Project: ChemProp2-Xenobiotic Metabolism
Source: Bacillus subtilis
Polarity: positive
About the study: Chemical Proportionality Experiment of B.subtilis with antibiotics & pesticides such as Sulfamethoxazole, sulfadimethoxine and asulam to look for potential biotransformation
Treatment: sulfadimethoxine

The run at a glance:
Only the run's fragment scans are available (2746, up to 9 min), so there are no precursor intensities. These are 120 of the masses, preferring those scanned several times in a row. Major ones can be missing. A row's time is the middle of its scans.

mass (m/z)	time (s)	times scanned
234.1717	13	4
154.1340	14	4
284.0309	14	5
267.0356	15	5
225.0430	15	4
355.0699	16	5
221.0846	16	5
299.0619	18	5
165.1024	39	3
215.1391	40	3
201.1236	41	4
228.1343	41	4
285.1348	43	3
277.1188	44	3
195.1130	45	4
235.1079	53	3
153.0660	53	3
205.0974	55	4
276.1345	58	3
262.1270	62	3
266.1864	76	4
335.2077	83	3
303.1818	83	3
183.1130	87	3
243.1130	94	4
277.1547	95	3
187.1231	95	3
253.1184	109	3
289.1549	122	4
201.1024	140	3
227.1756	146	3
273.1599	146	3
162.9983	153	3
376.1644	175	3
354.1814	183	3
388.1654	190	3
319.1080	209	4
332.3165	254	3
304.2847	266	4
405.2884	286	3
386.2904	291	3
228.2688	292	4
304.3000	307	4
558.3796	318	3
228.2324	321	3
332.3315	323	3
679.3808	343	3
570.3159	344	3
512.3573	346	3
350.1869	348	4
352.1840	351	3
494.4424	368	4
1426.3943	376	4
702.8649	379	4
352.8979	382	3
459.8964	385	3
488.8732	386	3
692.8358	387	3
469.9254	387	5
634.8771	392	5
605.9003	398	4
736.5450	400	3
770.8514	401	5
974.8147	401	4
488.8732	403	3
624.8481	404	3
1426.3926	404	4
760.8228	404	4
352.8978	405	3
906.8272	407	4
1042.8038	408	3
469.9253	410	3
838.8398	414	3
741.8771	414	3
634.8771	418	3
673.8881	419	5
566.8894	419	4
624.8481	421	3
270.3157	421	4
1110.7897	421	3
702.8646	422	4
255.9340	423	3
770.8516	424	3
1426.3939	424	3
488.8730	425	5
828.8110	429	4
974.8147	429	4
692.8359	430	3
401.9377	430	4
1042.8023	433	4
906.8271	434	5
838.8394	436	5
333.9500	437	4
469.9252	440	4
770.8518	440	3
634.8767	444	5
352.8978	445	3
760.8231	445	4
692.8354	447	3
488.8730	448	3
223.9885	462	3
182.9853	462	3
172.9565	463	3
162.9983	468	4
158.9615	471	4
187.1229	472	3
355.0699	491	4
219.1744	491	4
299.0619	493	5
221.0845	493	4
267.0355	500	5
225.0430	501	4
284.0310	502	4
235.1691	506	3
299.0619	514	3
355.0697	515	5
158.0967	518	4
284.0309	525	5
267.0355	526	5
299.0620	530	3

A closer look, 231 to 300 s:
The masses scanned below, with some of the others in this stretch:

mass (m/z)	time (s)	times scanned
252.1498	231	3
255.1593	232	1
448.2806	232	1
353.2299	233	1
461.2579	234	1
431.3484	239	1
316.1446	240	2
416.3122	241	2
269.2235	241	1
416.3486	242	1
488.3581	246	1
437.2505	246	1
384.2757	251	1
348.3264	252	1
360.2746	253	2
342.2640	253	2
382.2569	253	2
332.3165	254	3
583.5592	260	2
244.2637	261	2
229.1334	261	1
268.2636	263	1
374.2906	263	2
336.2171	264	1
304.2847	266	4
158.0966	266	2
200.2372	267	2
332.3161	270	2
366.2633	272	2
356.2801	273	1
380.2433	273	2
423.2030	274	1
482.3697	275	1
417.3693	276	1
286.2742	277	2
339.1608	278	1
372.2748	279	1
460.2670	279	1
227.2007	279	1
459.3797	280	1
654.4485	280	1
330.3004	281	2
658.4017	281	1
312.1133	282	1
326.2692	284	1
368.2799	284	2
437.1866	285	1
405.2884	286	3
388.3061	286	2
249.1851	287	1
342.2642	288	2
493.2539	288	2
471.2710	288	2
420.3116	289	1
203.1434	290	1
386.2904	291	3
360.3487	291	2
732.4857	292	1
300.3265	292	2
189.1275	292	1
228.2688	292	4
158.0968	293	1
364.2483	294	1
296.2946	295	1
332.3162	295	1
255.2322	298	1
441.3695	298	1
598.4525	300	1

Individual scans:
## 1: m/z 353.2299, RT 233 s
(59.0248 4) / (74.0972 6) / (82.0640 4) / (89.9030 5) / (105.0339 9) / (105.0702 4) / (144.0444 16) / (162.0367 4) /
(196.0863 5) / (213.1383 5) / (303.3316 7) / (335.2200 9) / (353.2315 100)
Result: Precursor loses H2O to 335.2200. Low-mass fragments fit 144.0444 C9H6NO+, 105.0702 C8H9+.

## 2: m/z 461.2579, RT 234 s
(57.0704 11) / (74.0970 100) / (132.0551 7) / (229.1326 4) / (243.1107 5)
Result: Low-mass fragments fit 74.0970 C4H12N+, 57.0704 C4H9+.

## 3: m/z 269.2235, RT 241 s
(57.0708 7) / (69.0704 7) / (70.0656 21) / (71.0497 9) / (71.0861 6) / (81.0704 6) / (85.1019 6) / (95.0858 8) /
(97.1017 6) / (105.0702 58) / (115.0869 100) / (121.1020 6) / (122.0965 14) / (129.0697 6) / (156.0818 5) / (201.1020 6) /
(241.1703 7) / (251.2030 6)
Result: Ion formula probably C15H29N2O2+.
Peak formulas, by exact mass:
  m/z 57.0708 C4H9+
  m/z 69.0704 C5H9+
  m/z 70.0656 C4H8N+
  m/z 71.0497 C4H7O+
  m/z 71.0861 C5H11+
  m/z 81.0704 C6H9+
  m/z 85.1019 C6H13+
  m/z 95.0858 C7H11+
  m/z 97.1017 C7H13+
  m/z 105.0702 C8H9+
  m/z 115.0869 C5H11N2O+
  m/z 121.1020 C9H13+
  m/z 122.0965 C8H12N+
  m/z 129.0697 C10H9+

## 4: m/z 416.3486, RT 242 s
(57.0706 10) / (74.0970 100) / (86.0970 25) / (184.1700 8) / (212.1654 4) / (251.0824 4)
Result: Ranked ion formulas (unconfirmed): C22H46N3O4+, score 0.84. Top candidate: [M+H]+ of C22H45N3O4. If C22H46N3O4+: fragment formulas: 212.1654 C12H22NO2+, 184.1700 C11H22NO+, 86.0970 C5H12N+, 74.0970 C4H12N+, 57.0706 C4H9+.

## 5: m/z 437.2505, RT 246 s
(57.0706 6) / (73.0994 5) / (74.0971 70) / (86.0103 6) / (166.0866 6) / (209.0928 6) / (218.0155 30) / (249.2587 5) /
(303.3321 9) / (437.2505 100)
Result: Ion formula probably C22H38NaO7+. Another ion of the same compound would help confirm this. Much of the strong signal is not assigned to this ion.

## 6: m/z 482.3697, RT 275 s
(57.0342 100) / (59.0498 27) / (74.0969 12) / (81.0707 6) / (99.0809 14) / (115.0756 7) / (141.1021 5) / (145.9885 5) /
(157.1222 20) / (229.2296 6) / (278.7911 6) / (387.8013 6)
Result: C24H52NO8+; most likely C24H48O8 as [M+NH4]+. No structure assigned. Likely class: Organooxygen compounds.
Possible structures for C24H48O8 [M+NH4]+ (probability):
  0.22 C=CCOCC(C)OCC(C)OCC(C)OCC(C)OCC(C)OCC(C)OCC(C)O (in silico)
  0.78 none of these
Peak formulas, by exact mass:
  m/z 57.0342 C3H5O+
  m/z 59.0498 C3H7O+
  m/z 81.0707 C6H9+
  m/z 99.0809 C6H11O+
  m/z 115.0756 C6H11O2+
  m/z 157.1222 C9H17O2+

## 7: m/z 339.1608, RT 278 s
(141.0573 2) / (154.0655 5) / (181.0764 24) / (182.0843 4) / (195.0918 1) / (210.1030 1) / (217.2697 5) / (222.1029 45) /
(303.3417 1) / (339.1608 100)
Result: Ion formula C22H19N4+; adduct and structure open.
Peak formulas, by exact mass:
  m/z 154.0655 C11H8N+
  m/z 181.0764 C12H9N2+
  m/z 222.1029 C14H12N3+
  m/z 339.1608 C22H19N4+ precursor

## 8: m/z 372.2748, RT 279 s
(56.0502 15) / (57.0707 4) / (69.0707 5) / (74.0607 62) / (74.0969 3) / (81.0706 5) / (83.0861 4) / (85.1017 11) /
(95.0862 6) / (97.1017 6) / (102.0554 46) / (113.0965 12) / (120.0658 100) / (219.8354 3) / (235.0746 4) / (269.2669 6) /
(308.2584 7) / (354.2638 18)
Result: C20H38NO5+; most likely C20H37NO5 as [M+H]+. No structure assigned. Likely class: Carboxylic acids and derivatives.
Peak formulas, by exact mass:
  m/z 56.0502 C3H6N+
  m/z 57.0707 C4H9+
  m/z 69.0707 C5H9+
  m/z 74.0607 C3H8NO+
  m/z 81.0706 C6H9+
  m/z 83.0861 C6H11+
  m/z 85.1017 C6H13+
  m/z 95.0862 C7H11+
  m/z 97.1017 C7H13+
  m/z 102.0554 C4H8NO2+
  m/z 113.0965 C7H13O+
  m/z 120.0658 C4H10NO3+
  m/z 308.2584 C19H34NO2+
  m/z 354.2638 C20H36NO4+

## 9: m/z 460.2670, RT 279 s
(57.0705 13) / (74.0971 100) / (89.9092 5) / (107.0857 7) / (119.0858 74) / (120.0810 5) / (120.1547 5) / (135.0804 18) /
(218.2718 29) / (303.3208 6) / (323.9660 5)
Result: Ranked ion formulas (unconfirmed): C19H43NO9P+, score 0.25; C30H38NOS+, score 0.15; C24H39NNaO6+, score 0.13. Low-mass fragments fit 135.0804 C9H11O+, 120.0810 C8H10N+, 119.0858 C9H11+, 107.0857 C8H11+, 74.0971 C4H12N+, 57.0705 C4H9+.

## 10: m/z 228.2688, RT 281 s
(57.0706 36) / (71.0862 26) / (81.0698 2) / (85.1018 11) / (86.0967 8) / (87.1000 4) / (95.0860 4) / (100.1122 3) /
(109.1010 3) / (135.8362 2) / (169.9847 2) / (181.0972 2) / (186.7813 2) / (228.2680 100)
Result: Ion formula C15H34N+; adduct and structure open. Likely class: Organonitrogen compounds.
Peak formulas, by exact mass:
  m/z 57.0706 C4H9+
  m/z 71.0862 C5H11+
  m/z 85.1018 C6H13+
  m/z 86.0967 C5H12N+
  m/z 100.1122 C6H14N+
  m/z 228.2680 C15H34N+ precursor

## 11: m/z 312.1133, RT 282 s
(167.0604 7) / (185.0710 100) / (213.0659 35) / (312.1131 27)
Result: C20H14N3O+; most likely C20H13N3O as [M+H]+. No structure assigned.
Possible structures for C20H13N3O [M+H]+ (probability):
  0.16 (1H-Indol-3-yl)(9H-pyrido[3,4-b]indol-1-yl)methanone, O=C(c1c[nH]c2ccccc12)c1nccc2c1[nH]c1ccccc12
  0.10 Marinoquinoline F, O=C(c1c[nH]c2ccccc12)c1nc2ccccc2c2cc[nH]c12
  0.74 none of these
Peak formulas, by exact mass:
  m/z 167.0604 C11H7N2+
  m/z 185.0710 C11H9N2O+
  m/z 312.1131 C20H14N3O+ precursor

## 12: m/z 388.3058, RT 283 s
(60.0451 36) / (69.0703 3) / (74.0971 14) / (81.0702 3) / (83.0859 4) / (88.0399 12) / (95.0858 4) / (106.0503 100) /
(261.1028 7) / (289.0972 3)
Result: C21H42NO5+; most likely C21H41NO5 as [M+H]+. No structure assigned. Likely class: Carboxylic acids and derivatives.
Possible structures for C21H41NO5 [M+H]+ (probability):
  0.15 CCCCCCC(O)CCCCCCCCCCC(=O)NC(CO)C(=O)O (in silico)
  0.05 CCCCCCCCCCCCCCCC(O)CC(=O)NC(CO)C(=O)O (in silico)
  0.03 Mycestericin F, CCCCCCC(=O)CCCCCCCCCCC(O)C(N)(CO)C(=O)O
  0.77 none of these
Peak formulas, by exact mass:
  m/z 60.0451 C2H6NO+
  m/z 74.0971 C4H12N+
  m/z 88.0399 C3H6NO2+
  m/z 106.0503 C3H8NO3+

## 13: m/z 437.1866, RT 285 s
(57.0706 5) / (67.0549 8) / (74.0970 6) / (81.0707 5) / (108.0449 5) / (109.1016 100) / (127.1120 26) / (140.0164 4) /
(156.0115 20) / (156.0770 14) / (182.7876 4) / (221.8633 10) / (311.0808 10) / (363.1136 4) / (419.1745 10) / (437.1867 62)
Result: Low-mass fragments fit 156.0770 C6H10N3O2+, 127.1120 C8H15O+, 109.1016 C8H13+, 74.0970 C4H12N+.

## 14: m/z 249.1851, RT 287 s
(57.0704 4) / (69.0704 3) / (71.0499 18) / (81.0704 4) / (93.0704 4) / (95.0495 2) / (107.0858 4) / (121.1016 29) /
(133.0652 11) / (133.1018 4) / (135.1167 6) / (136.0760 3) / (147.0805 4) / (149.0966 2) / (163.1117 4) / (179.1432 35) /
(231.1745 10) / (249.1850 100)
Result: C16H25O2+; most likely C16H24O2 as [M+H]+. No structure assigned.
Peak formulas, by exact mass:
  m/z 57.0704 C4H9+
  m/z 69.0704 C5H9+
  m/z 71.0499 C4H7O+
  m/z 81.0704 C6H9+
  m/z 93.0704 C7H9+
  m/z 95.0495 C6H7O+
  m/z 107.0858 C8H11+
  m/z 121.1016 C9H13+
  m/z 133.0652 C9H9O+
  m/z 133.1018 C10H13+
  m/z 135.1167 C10H15+
  m/z 147.0805 C10H11O+
  m/z 149.0966 C10H13O+
  m/z 163.1117 C11H15O+
  m/z 179.1432 C12H19O+
  m/z 231.1745 C16H23O+
  m/z 249.1850 C16H25O2+ precursor

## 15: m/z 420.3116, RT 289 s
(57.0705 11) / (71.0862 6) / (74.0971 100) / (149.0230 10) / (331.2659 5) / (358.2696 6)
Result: Ion formula C25H42NO4+; adduct and structure open.
Peak formulas, by exact mass:
  m/z 57.0705 C4H9+
  m/z 71.0862 C5H11+
  m/z 74.0971 C4H12N+
  m/z 149.0230 C8H5O3+

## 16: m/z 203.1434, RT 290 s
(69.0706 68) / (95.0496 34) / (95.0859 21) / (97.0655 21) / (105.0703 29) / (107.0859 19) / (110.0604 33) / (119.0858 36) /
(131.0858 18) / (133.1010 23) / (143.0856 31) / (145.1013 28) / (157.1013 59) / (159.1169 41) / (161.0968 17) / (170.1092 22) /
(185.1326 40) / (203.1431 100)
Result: Ion formula C14H19O+; adduct and structure open.
Peak formulas, by exact mass:
  m/z 69.0706 C5H9+
  m/z 95.0496 C6H7O+
  m/z 95.0859 C7H11+
  m/z 97.0655 C6H9O+
  m/z 105.0703 C8H9+
  m/z 107.0859 C8H11+
  m/z 119.0858 C9H11+
  m/z 131.0858 C10H11+
  m/z 133.1010 C10H13+
  m/z 143.0856 C11H11+
  m/z 145.1013 C11H13+
  m/z 157.1013 C12H13+
  m/z 159.1169 C12H15+
  m/z 161.0968 C11H13O+
  m/z 170.1092 C13H14+•
  m/z 185.1326 C14H17+
  m/z 203.1431 C14H19O+ precursor

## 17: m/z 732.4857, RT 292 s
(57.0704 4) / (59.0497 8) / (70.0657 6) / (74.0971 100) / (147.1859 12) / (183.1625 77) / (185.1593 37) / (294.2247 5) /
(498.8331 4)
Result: Low-mass fragments fit 70.0657 C4H8N+, 59.0497 C3H7O+.

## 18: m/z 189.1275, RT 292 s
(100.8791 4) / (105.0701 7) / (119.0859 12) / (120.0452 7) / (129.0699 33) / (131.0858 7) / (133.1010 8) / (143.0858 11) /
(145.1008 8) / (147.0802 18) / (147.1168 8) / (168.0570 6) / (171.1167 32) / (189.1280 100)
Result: Ion formula C13H17O+; adduct and structure open.
Peak formulas, by exact mass:
  m/z 105.0701 C8H9+
  m/z 119.0859 C9H11+
  m/z 129.0699 C10H9+
  m/z 131.0858 C10H11+
  m/z 133.1010 C10H13+
  m/z 143.0858 C11H11+
  m/z 145.1008 C11H13+
  m/z 147.0802 C10H11O+
  m/z 147.1168 C11H15+
  m/z 171.1167 C13H15+
  m/z 189.1280 C13H17O+ precursor

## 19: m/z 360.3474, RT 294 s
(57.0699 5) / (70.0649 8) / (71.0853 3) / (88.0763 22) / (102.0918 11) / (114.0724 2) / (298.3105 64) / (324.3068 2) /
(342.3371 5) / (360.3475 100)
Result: C21H46NO3+; most likely C21H45NO3 as [M+H]+. No structure assigned. Likely class: Organonitrogen compounds.
Possible structures for C21H45NO3 [M+H]+ (probability):
  0.22 CCCCCCCCCCCCCCCN(CCO)CCOCCO (in silico)
  0.78 none of these
Peak formulas, by exact mass:
  m/z 57.0699 C4H9+
  m/z 70.0649 C4H8N+
  m/z 71.0853 C5H11+
  m/z 88.0763 C4H10NO+
  m/z 102.0918 C5H12NO+
  m/z 298.3105 C19H40NO+
  m/z 342.3371 C21H44NO2+
  m/z 360.3475 C21H46NO3+ precursor

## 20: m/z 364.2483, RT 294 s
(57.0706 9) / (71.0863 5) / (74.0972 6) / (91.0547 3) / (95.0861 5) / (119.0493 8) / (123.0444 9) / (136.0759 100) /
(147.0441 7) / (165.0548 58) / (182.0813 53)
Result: Level 2: N-Dodecanoyl-L-Tyrosine | C21H33NO4 | [M+H]+ | CCCCCCCCCCCC(=O)NC(Cc1ccc(O)cc1)C(=O)O The spectrum does not place double bonds or branches. (Organic acids and derivatives / Carboxylic acids and derivatives).
Peak formulas, by exact mass:
  m/z 57.0706 C4H9+
  m/z 71.0863 C5H11+
  m/z 91.0547 C7H7+
  m/z 95.0861 C7H11+
  m/z 119.0493 C8H7O+
  m/z 123.0444 C7H7O2+
  m/z 136.0759 C8H10NO+
  m/z 147.0441 C9H7O2+
  m/z 165.0548 C9H9O3+
  m/z 182.0813 C9H12NO3+

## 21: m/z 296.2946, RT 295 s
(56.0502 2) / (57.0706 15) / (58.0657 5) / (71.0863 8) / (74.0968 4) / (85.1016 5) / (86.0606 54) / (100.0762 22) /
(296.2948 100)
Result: Ion formula C19H38NO+; adduct and structure open.
Possible structures for C19H37NO [M+H]+ (probability):
  0.07 2-methyl-N-pentadecylprop-2-enamide, C=C(C)C(=O)NCCCCCCCCCCCCCCC
  0.03 1-pentadecylpyrrolidin-2-one, CCCCCCCCCCCCCCCN1CCCC1=O
  0.90 none of these
Peak formulas, by exact mass:
  m/z 57.0706 C4H9+
  m/z 58.0657 C3H8N+
  m/z 71.0863 C5H11+
  m/z 74.0968 C4H12N+
  m/z 85.1016 C6H13+
  m/z 86.0606 C4H8NO+
  m/z 100.0762 C5H10NO+
  m/z 296.2948 C19H38NO+ precursor

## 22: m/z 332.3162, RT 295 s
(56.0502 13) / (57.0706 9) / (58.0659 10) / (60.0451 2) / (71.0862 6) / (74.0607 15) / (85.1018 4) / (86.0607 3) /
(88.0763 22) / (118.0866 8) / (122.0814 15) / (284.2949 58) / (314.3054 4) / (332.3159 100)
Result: Ion formula C19H42NO3+; adduct and structure open. Likely class: Organonitrogen compounds.
Possible structures for C19H42NO3 [M]+ (probability):
  0.14 CCCCCCCCCCCCCCC[N+](O)(CCO)CCO (in silico)
  0.86 none of these
Peak formulas, by exact mass:
  m/z 56.0502 C3H6N+
  m/z 57.0706 C4H9+
  m/z 58.0659 C3H8N+
  m/z 60.0451 C2H6NO+
  m/z 71.0862 C5H11+
  m/z 74.0607 C3H8NO+
  m/z 85.1018 C6H13+
  m/z 86.0607 C4H8NO+
  m/z 88.0763 C4H10NO+
  m/z 118.0866 C5H12NO2+
  m/z 122.0814 C4H12NO3+
  m/z 284.2949 C18H38NO+
  m/z 314.3054 C19H40NO2+
  m/z 332.3159 C19H42NO3+ precursor

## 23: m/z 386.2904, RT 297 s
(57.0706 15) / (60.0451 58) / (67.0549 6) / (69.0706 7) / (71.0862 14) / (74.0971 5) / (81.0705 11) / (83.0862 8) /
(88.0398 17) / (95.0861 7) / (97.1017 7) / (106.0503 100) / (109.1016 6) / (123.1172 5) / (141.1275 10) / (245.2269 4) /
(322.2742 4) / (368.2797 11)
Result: C21H40NO5+; most likely C21H39NO5 as [M+H]+. No structure assigned. Likely class: Carboxylic acids and derivatives.
Peak formulas, by exact mass:
  m/z 57.0706 C4H9+
  m/z 60.0451 C2H6NO+
  m/z 67.0549 C5H7+
  m/z 69.0706 C5H9+
  m/z 71.0862 C5H11+
  m/z 74.0971 C4H12N+
  m/z 81.0705 C6H9+
  m/z 83.0862 C6H11+
  m/z 88.0398 C3H6NO2+
  m/z 95.0861 C7H11+
  m/z 97.1017 C7H13+
  m/z 106.0503 C3H8NO3+
  m/z 109.1016 C8H13+
  m/z 123.1172 C9H15+
  m/z 141.1275 C9H17O+
  m/z 322.2742 C20H36NO2+
  m/z 368.2797 C21H38NO4+

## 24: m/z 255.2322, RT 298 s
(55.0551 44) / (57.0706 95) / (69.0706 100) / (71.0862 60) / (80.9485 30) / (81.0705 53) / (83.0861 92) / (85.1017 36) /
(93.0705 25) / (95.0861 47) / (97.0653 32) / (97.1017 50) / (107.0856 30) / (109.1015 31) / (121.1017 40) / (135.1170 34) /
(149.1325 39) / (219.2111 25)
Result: Ion formula C16H31O2+; adduct and structure open. Likely class: Fatty Acyls.
Peak formulas, by exact mass:
  m/z 55.0551 C4H7+
  m/z 57.0706 C4H9+
  m/z 69.0706 C5H9+
  m/z 71.0862 C5H11+
  m/z 81.0705 C6H9+
  m/z 83.0861 C6H11+
  m/z 85.1017 C6H13+
  m/z 93.0705 C7H9+
  m/z 95.0861 C7H11+
  m/z 97.0653 C6H9O+
  m/z 97.1017 C7H13+
  m/z 107.0856 C8H11+
  m/z 109.1015 C8H13+
  m/z 121.1017 C9H13+
  m/z 135.1170 C10H15+
  m/z 219.2111 C16H27+

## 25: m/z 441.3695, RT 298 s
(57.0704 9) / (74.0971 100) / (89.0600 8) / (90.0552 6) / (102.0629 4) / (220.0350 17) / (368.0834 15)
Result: Low-mass fragments fit 90.0552 C3H8NO2+, 89.0600 C4H9O2+, 57.0704 C4H9+.

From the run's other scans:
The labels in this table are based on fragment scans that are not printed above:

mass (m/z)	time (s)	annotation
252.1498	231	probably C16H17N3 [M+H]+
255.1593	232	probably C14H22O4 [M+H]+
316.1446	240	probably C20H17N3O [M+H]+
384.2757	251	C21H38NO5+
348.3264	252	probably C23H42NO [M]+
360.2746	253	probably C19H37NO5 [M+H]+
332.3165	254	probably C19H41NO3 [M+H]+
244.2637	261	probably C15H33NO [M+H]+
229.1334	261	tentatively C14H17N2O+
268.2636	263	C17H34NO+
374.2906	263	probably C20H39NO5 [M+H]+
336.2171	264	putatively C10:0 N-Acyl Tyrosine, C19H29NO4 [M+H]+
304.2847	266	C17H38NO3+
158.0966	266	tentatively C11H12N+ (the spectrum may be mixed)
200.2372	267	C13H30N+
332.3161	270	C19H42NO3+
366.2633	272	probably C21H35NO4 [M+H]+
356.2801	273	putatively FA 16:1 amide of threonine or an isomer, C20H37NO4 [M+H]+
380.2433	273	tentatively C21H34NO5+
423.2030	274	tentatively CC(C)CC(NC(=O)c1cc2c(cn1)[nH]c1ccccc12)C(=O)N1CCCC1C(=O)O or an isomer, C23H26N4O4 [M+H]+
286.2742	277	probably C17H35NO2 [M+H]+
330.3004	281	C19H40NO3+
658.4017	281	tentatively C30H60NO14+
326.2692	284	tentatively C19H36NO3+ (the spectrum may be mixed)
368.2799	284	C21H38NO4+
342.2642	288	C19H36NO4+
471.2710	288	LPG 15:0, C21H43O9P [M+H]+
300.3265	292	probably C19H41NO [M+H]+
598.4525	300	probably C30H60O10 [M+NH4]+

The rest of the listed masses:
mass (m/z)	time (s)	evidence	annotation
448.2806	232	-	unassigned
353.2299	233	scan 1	unassigned
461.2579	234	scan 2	unassigned
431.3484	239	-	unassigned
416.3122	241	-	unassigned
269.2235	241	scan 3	tentatively C15H29N2O2+
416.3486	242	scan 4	unassigned
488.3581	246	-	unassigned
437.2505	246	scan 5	tentatively C22H38NaO7+ (the spectrum may be mixed)
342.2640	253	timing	probably [M+H-H2O]+ of the molecule that gives 360.2746 (C19H37NO5)
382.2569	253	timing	probably [M+Na]+ of the molecule that gives 360.2746 (C19H37NO5)
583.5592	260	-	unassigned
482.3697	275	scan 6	probably C24H48O8 [M+NH4]+
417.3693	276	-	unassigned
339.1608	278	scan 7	C22H19N4+
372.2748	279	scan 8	probably C20H37NO5 [M+H]+
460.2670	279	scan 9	unassigned
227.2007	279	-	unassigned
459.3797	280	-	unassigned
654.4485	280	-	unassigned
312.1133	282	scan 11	probably C20H13N3O [M+H]+
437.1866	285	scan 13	unassigned
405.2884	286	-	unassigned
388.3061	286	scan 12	probably C21H41NO5 [M+H]+
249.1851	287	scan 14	probably C16H24O2 [M+H]+
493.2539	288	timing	probably [M+Na]+ of the molecule that gives 471.2710 (LPG 15:0)
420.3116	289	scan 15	C25H42NO4+
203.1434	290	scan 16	C14H19O+
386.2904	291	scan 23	probably C21H39NO5 [M+H]+
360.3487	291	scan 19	probably C21H45NO3 [M+H]+
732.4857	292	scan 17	unassigned
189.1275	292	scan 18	C13H17O+
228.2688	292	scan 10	C15H34N+
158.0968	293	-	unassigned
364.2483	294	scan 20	putatively N-Dodecanoyl-L-Tyrosine or an isomer, C21H33NO4 [M+H]+
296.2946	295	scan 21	C19H38NO+
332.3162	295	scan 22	C19H42NO3+
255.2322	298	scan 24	C16H31O2+
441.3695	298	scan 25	unassigned

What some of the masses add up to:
- At 253 s, 3 masses probably come from one molecule, C19H37NO5: 360.2746 [M+H]+, 382.2569 [M+Na]+ and 342.2640 [M+H-H2O]+.
- At 288 s, 2 masses probably come from one molecule, LPG 15:0 (C21H43O9P): 471.2710 [M+H]+ and 493.2539 [M+Na]+.